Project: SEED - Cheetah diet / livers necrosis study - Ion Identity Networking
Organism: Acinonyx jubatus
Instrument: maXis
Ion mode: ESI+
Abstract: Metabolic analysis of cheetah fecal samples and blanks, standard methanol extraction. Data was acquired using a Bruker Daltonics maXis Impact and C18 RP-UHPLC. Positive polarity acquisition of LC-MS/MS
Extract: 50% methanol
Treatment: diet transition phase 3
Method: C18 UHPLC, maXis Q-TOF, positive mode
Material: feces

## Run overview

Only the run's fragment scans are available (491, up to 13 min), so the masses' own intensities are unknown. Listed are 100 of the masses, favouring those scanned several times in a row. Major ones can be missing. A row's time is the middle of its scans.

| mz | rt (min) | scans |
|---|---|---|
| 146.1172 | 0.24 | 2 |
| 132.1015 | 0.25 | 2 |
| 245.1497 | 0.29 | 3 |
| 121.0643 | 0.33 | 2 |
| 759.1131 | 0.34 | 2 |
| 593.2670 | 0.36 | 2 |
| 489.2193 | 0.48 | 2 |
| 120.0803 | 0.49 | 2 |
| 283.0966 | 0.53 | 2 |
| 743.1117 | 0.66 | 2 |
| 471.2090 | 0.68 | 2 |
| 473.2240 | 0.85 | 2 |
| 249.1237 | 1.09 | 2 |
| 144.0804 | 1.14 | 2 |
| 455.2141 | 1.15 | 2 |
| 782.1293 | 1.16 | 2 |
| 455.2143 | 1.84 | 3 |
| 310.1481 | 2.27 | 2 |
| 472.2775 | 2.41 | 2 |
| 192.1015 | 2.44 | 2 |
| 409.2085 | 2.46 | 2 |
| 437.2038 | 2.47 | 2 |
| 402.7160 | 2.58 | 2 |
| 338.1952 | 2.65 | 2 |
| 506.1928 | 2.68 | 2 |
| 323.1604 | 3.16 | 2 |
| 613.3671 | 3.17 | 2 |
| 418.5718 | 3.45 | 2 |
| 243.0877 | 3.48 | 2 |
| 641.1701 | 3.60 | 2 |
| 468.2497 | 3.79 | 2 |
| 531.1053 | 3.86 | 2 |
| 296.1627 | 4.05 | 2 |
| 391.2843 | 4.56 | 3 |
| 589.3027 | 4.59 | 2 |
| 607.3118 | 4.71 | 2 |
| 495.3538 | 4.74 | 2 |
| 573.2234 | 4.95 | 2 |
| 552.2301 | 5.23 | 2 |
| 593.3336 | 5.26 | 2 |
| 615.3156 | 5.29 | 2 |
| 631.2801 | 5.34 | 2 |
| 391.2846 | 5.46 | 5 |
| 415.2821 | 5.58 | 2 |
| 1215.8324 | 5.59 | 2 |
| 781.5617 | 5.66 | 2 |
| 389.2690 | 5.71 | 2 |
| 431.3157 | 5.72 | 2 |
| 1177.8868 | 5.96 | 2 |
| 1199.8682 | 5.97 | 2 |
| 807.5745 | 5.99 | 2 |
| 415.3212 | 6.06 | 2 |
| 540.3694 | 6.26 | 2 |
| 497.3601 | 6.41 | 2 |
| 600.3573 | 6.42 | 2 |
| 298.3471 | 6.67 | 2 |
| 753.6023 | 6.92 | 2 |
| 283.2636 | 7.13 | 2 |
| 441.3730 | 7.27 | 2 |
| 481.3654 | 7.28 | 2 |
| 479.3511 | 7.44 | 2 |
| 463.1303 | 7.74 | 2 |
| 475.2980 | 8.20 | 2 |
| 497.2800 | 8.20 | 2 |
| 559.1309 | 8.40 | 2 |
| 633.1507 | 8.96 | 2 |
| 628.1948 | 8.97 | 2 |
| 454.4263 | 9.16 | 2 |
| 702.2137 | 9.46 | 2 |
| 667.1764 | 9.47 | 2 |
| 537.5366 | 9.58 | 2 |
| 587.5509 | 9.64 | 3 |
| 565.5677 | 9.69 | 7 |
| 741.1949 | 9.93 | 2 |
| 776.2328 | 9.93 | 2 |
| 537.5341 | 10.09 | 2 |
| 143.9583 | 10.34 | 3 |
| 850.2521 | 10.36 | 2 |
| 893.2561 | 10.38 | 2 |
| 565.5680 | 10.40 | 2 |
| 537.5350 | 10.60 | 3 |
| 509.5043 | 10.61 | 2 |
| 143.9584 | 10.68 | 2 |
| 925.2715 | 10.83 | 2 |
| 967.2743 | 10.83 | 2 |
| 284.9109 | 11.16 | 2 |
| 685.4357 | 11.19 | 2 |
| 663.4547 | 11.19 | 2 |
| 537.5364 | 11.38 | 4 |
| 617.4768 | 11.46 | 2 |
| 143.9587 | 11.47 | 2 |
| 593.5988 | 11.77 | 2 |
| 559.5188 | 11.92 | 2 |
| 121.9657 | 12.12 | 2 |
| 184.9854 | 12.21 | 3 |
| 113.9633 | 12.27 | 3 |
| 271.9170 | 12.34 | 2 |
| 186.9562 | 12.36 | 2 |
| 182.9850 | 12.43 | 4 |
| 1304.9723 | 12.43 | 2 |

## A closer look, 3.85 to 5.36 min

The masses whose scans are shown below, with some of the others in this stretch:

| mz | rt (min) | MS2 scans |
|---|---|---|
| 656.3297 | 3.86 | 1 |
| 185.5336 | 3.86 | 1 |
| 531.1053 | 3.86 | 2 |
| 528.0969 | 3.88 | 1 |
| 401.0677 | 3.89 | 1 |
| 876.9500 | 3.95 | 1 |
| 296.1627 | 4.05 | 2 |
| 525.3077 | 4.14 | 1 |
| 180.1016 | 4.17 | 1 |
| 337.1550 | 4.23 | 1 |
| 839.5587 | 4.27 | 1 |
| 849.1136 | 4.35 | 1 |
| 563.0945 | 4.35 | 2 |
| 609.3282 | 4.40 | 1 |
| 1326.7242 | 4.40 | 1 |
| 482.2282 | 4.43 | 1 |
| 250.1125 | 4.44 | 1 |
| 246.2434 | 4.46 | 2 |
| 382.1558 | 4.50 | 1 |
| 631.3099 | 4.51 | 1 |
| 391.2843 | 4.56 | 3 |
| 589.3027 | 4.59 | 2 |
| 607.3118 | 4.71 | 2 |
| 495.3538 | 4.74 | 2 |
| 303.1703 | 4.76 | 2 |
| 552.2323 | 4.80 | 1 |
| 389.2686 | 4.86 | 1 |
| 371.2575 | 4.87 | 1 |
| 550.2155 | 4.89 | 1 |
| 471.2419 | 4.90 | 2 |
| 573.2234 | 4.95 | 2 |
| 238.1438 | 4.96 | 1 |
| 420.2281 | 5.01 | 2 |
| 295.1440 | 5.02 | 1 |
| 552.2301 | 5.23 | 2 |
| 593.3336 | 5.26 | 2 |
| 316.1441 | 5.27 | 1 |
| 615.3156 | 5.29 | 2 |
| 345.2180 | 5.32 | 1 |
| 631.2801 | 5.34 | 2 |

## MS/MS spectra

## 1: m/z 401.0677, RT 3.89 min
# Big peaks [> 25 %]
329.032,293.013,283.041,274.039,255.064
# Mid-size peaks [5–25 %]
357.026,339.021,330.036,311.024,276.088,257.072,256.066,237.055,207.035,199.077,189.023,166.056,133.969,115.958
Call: Tentative formulas, best first: C14H18N4O6PS+, score 0.09. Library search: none.

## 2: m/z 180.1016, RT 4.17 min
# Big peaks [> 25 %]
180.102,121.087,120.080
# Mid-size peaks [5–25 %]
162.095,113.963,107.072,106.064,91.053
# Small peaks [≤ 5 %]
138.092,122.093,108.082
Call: Tentative composition C10H14NO2+. The call may need more than this one scan.
Peak formulas, by exact mass: 120.080 C8H10N+ (C2H4O2 lost); 121.087 C8H11N+•; 138.092 C8H12NO+ (C2H2O lost); 180.102 C10H14NO2+ (precursor)

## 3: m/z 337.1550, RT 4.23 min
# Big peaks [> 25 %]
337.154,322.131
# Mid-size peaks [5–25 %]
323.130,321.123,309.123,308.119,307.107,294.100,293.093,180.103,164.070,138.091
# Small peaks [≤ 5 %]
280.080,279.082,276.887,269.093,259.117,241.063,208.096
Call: Ion C20H21N2O3+, likely [M+H]+ of C20H20N2O3; structure open.
Peak formulas, by exact mass: 138.091 C8H12NO+ (C12H9NO2 lost); 164.070 C9H10NO2+ (C11H11NO lost); 208.096 C11H14NO3+ (C9H7N lost); 294.100 C17H14N2O3+•; 307.107 C18H15N2O3+ (C2H6 lost); 309.123 C18H17N2O3+ (C2H4 lost); 321.123 C19H17N2O3+ (CH4 lost); 322.131 C19H18N2O3+•; 337.154 C20H21N2O3+ (precursor)

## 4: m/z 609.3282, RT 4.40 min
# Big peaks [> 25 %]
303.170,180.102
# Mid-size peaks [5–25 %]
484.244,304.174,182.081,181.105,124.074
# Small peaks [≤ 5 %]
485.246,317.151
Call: Ion C33H45N4O7+, likely [M+H]+ of C33H44N4O7; structure open. Likely class: Tetrapyrroles and derivatives.
Peak formulas, by exact mass: 124.074 C7H10NO+; 180.102 C10H14NO2+; 182.081 C9H12NO3+; 303.170 C17H23N2O3+; 484.244 C26H34N3O6+ (C7H11NO lost)

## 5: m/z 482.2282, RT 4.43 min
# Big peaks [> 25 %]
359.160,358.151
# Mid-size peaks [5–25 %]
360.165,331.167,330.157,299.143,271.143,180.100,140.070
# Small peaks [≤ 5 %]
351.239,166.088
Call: Ion C26H32N3O6+, likely [M+H]+ of C26H31N3O6; structure open. Likely class: Tetrapyrroles and derivatives.
Peak formulas, by exact mass: 140.070 C7H10NO2+; 271.143 C16H19N2O2+; 299.143 C22H19O+ (C4H13N3O5 lost); 330.157 C18H22N2O4+•; 358.151 C19H22N2O5+•; 359.160 C19H23N2O5+ (C7H9NO lost)

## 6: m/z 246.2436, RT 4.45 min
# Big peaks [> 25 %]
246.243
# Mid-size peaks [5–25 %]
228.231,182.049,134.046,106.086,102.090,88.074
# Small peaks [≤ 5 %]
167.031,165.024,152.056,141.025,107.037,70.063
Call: Tentative composition C14H32NO2+. A better scan would help confirm this.

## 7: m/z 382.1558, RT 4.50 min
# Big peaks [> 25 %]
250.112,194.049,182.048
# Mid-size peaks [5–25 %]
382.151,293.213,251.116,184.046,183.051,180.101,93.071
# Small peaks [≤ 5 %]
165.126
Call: [M+H]+ of C16H23N5O4S, probably CSc1nc(NCC=C(C)C)c2ncn(C3OC(CO)C(O)C3O)c2n1. Likely class: Purine nucleosides.
Possible structures for C16H23N5O4S [M+H]+ (probability): CSc1nc(NCC=C(C)C)c2ncn(C3OC(CO)C(O)C3O)c2n1: 0.74; none of these: 0.26
Peak formulas, by exact mass: 180.101 C10H14NO2+; 184.046 C5H6N5O3+ (C11H18OS lost); 194.049 C7H8N5S+ (C9H16O4 lost); 250.112 C11H16N5S+ (*n1cnc2c(NCC=C(C)C)nc(SC)nc21); 382.151 C16H24N5O4S+ (precursor)

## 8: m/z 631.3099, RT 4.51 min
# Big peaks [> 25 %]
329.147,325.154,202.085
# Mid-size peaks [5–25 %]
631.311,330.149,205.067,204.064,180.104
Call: Tentative composition C33H44N4NaO7+.
Possible structures for C33H44N4O7 [M+Na]+ (probability): CCC1=C(C)C(Cc2[nH]c(Cc3[nH]c(CC4NC(=O)C(C)=C4CCO)c(C)c3CCC(=O)O)c(CCC(=O)O)c2C)NC1=O: 0.25; none of these: 0.75
Peak formulas, by exact mass: 202.085 C10H10N4O+•; 204.064 C11H10NO3+; 205.067 C6H14NaO6+; 325.154 C19H21N2O3+; 329.147 C16H22N2NaO4+; 631.311 C33H44N4NaO7+ (precursor)

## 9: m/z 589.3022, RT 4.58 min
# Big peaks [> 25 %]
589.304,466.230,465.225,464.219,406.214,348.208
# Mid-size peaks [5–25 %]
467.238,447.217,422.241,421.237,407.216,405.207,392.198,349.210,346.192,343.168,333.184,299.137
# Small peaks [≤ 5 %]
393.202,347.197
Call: Ion C33H41N4O6+, likely [M+H]+ of C33H40N4O6; structure open. Likely class: Tetrapyrroles and derivatives.
Possible structures for C33H40N4O6 [M+H]+ (probability): CC=C1C(=CC2=NC(=Cc3[nH]c(CC4NC(=O)C(CC)=C4C)c(C)c3CCC(=O)O)C(CCC(=O)O)=C2C)NC(=O)C1C (in silico): 0.13; none of these: 0.87
Peak formulas, by exact mass: 333.184 C23H25O2+; 343.168 C24H23O2+; 348.208 C24H28O2+•; 447.217 C28H31O5+ (C5H10N4O lost); 464.219 C31H30NO3+; 465.225 C28H33O6+ (C5H8N4 lost); 589.304 C33H41N4O6+ (precursor)

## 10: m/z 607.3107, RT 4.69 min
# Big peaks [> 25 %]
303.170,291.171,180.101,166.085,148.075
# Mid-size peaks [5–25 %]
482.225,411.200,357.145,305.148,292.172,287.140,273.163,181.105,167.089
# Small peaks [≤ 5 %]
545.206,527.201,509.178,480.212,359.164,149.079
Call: Tentative composition C33H43N4O7+. Likely class: Tetrapyrroles and derivatives.
Peak formulas, by exact mass: 148.075 C9H10NO+; 166.085 C9H12NO2+; 180.101 C10H14NO2+; 273.163 C21H21+; 291.171 C19H21N3+•; 303.170 C17H23N2O3+; 305.148 C16H21N2O4+; 357.145 C19H21N2O5+; 359.164 C24H23O3+; 411.200 C22H27N4O4+ (C11H16O3 lost); 480.212 C26H30N3O6+ (C7H13NO lost)

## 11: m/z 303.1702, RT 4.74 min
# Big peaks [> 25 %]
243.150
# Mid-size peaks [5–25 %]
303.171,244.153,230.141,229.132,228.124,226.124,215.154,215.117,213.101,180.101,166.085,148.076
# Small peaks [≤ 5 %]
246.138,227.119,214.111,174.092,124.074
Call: Ion formula C17H23N2O3+; adduct and structure open.

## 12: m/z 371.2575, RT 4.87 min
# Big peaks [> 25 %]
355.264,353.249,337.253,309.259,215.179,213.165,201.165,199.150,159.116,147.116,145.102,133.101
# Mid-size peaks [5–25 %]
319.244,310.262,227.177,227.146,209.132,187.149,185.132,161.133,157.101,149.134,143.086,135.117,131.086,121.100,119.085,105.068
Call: Ion formula C24H35O3+; adduct and structure open.

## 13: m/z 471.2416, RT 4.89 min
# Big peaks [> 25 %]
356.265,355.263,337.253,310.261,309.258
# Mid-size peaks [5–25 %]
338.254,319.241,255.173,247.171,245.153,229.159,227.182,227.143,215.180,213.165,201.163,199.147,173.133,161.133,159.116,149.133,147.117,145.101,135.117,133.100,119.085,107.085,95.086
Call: Ion C24H39O7S+, likely [M+H]+ of C24H38O7S; structure open.

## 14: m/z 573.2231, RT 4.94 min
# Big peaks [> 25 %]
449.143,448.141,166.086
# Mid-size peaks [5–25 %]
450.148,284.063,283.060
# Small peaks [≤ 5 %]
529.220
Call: Tentative formulas, best first: C24H37N4O10S+, score 0.09. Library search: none.

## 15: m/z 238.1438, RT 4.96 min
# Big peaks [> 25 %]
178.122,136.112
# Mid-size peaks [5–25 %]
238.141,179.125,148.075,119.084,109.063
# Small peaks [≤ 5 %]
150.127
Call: Ion C13H20NO3+, likely [M+H]+ of C13H19NO3; structure open.
Peak formulas, by exact mass: 136.112 C9H14N+ (C4H6O3 lost); 148.075 C9H10NO+ (C4H10O2 lost); 150.127 C10H16N+ (C3H4O3 lost); 178.122 C11H16NO+ (C2H4O2 lost); 238.141 C13H20NO3+ (precursor)

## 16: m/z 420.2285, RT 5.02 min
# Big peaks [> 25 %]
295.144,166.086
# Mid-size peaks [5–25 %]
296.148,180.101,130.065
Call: Tentative composition C25H30N3O3+.
Peak formulas, by exact mass: 130.065 C9H8N+; 166.086 C9H12NO2+; 180.101 C10H14NO2+; 295.144 C18H19N2O2+ (C7H11NO lost)

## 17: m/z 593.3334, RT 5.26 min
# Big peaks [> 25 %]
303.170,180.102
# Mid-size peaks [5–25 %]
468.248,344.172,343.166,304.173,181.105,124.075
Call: [M+H]+ of C33H44N4O6; best candidate, uncertain: Urobilinogen, CCC1=C(C)C(Cc2[nH]c(Cc3[nH]c(CC4NC(=O)C(C)=C4CC)c(C)c3CCC(=O)O)c(CCC(=O)O)c2C)NC1=O.
Possible structures for C33H44N4O6 [M+H]+ (probability): Urobilinogen, CCC1=C(C)C(Cc2[nH]c(Cc3[nH]c(CC4NC(=O)C(C)=C4CC)c(C)c3CCC(=O)O)c(CCC(=O)O)c2C)NC1=O: 0.69; CCC1=C(C)C(Cc2[nH]c(Cc3[nH]c(CC4NC(=O)C(CC)=C4C)c(C)c3CCC(=O)O)c(CCC(=O)O)c2C)NC1=O: 0.06; none of these: 0.25
Peak formulas, by exact mass: 124.075 C7H10NO+; 180.102 C10H14NO2+; 303.170 C17H23N2O3+; 343.166 C19H23N2O4+; 344.172 C19H24N2O4+•; 468.248 C26H34N3O5+ (C7H11NO lost)

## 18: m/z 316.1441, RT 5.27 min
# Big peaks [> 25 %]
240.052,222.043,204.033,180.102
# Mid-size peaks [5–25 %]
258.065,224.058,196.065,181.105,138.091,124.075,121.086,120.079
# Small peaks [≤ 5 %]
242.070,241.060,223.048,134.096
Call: Reads as calcium adduct ion (CaC13H26NO5+).

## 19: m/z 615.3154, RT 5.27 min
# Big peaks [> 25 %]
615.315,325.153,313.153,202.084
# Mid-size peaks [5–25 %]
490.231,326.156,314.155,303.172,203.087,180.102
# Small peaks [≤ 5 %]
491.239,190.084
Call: Elutes with scan 17, and together they fit one molecule, C33H44N4O6, as [M+H]+ there and [M+Na]+ here. [M+Na]+ of C33H44N4O6, probably Urobilinogen, CCC1=C(C)C(Cc2[nH]c(Cc3[nH]c(CC4NC(=O)C(C)=C4CC)c(C)c3CCC(=O)O)c(CCC(=O)O)c2C)NC1=O. Likely class: Tetrapyrroles and derivatives.
Possible structures for C33H44N4O6 [M+Na]+ (probability): Urobilinogen, CCC1=C(C)C(Cc2[nH]c(Cc3[nH]c(CC4NC(=O)C(C)=C4CC)c(C)c3CCC(=O)O)c(CCC(=O)O)c2C)NC1=O: 0.71; CCC1=C(C)C(Cc2[nH]c(Cc3[nH]c(CC4NC(=O)C(CC)=C4C)c(C)c3CCC(=O)O)c(CCC(=O)O)c2C)NC1=O: 0.08; none of these: 0.21
Peak formulas, by exact mass: 180.102 C10H14NO2+; 190.084 C9H13NNaO2+; 202.084 C10H13NNaO2+; 303.172 C20H24NaO+; 313.153 C16H22N2NaO3+; 325.153 C19H21N2O3+; 491.239 C28H36NaO6+ (C5H8N4 lost); 615.315 C33H44N4NaO6+ (precursor)

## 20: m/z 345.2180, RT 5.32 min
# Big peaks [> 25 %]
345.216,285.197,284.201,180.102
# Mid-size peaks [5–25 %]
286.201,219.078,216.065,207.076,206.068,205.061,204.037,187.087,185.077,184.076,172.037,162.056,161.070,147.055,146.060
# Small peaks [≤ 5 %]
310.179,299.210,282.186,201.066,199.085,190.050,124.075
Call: Ion formula C20H29N2O3+; adduct and structure open. A better scan would help confirm this.

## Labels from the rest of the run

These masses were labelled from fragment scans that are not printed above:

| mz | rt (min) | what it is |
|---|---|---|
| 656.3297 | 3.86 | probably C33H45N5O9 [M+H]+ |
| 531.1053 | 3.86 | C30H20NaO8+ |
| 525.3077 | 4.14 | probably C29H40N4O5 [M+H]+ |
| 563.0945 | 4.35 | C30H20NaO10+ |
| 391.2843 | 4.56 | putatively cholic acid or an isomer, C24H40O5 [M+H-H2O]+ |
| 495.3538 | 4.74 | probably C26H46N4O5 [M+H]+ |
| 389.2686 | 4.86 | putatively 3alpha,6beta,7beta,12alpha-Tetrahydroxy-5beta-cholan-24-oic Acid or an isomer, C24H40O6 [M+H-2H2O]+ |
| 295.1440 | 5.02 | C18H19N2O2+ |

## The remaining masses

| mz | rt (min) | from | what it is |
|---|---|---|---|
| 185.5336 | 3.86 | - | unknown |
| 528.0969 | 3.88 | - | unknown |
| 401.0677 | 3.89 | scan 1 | unknown |
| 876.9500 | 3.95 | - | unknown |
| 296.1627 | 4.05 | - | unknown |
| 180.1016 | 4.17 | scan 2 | tentatively C10H14NO2+ |
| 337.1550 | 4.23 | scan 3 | probably C20H20N2O3 [M+H]+ |
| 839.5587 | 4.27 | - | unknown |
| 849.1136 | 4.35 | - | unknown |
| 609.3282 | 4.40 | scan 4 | probably C33H44N4O7 [M+H]+ |
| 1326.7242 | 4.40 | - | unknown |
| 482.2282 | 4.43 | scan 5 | probably C26H31N3O6 [M+H]+ |
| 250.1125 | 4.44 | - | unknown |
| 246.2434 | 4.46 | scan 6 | tentatively C14H32NO2+ |
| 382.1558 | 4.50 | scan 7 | likely CSc1nc(NCC=C(C)C)c2ncn(C3OC(CO)C(O)C3O)c2n1, C16H23N5O4S [M+H]+ |
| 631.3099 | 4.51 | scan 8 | tentatively C33H44N4NaO7+ |
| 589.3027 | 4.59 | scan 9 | probably C33H40N4O6 [M+H]+ |
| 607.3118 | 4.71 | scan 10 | tentatively C33H43N4O7+ |
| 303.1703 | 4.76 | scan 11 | probably C17H23N2O3+ |
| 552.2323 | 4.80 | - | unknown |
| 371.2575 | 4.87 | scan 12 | probably C24H35O3+ |
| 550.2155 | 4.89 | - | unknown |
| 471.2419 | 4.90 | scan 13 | probably C24H38O7S [M+H]+ |
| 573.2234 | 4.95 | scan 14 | unknown |
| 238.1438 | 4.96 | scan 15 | probably C13H19NO3 [M+H]+ |
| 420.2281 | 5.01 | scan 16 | tentatively C25H30N3O3+ |
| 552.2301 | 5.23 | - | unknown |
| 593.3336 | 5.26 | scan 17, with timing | probably [M+H]+ of the molecule that gives 615.3156 (likely Urobilinogen) |
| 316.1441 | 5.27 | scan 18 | probably a calcium adduct ion |
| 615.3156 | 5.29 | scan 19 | likely Urobilinogen, C33H44N4O6 [M+Na]+ |
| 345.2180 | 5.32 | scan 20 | probably C20H29N2O3+ |
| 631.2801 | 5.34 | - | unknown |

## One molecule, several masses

- At 5.29 min, 2 masses probably come from one molecule, likely Urobilinogen (C33H44N4O6): 615.3156 [M+Na]+ and 593.3336 [M+H]+.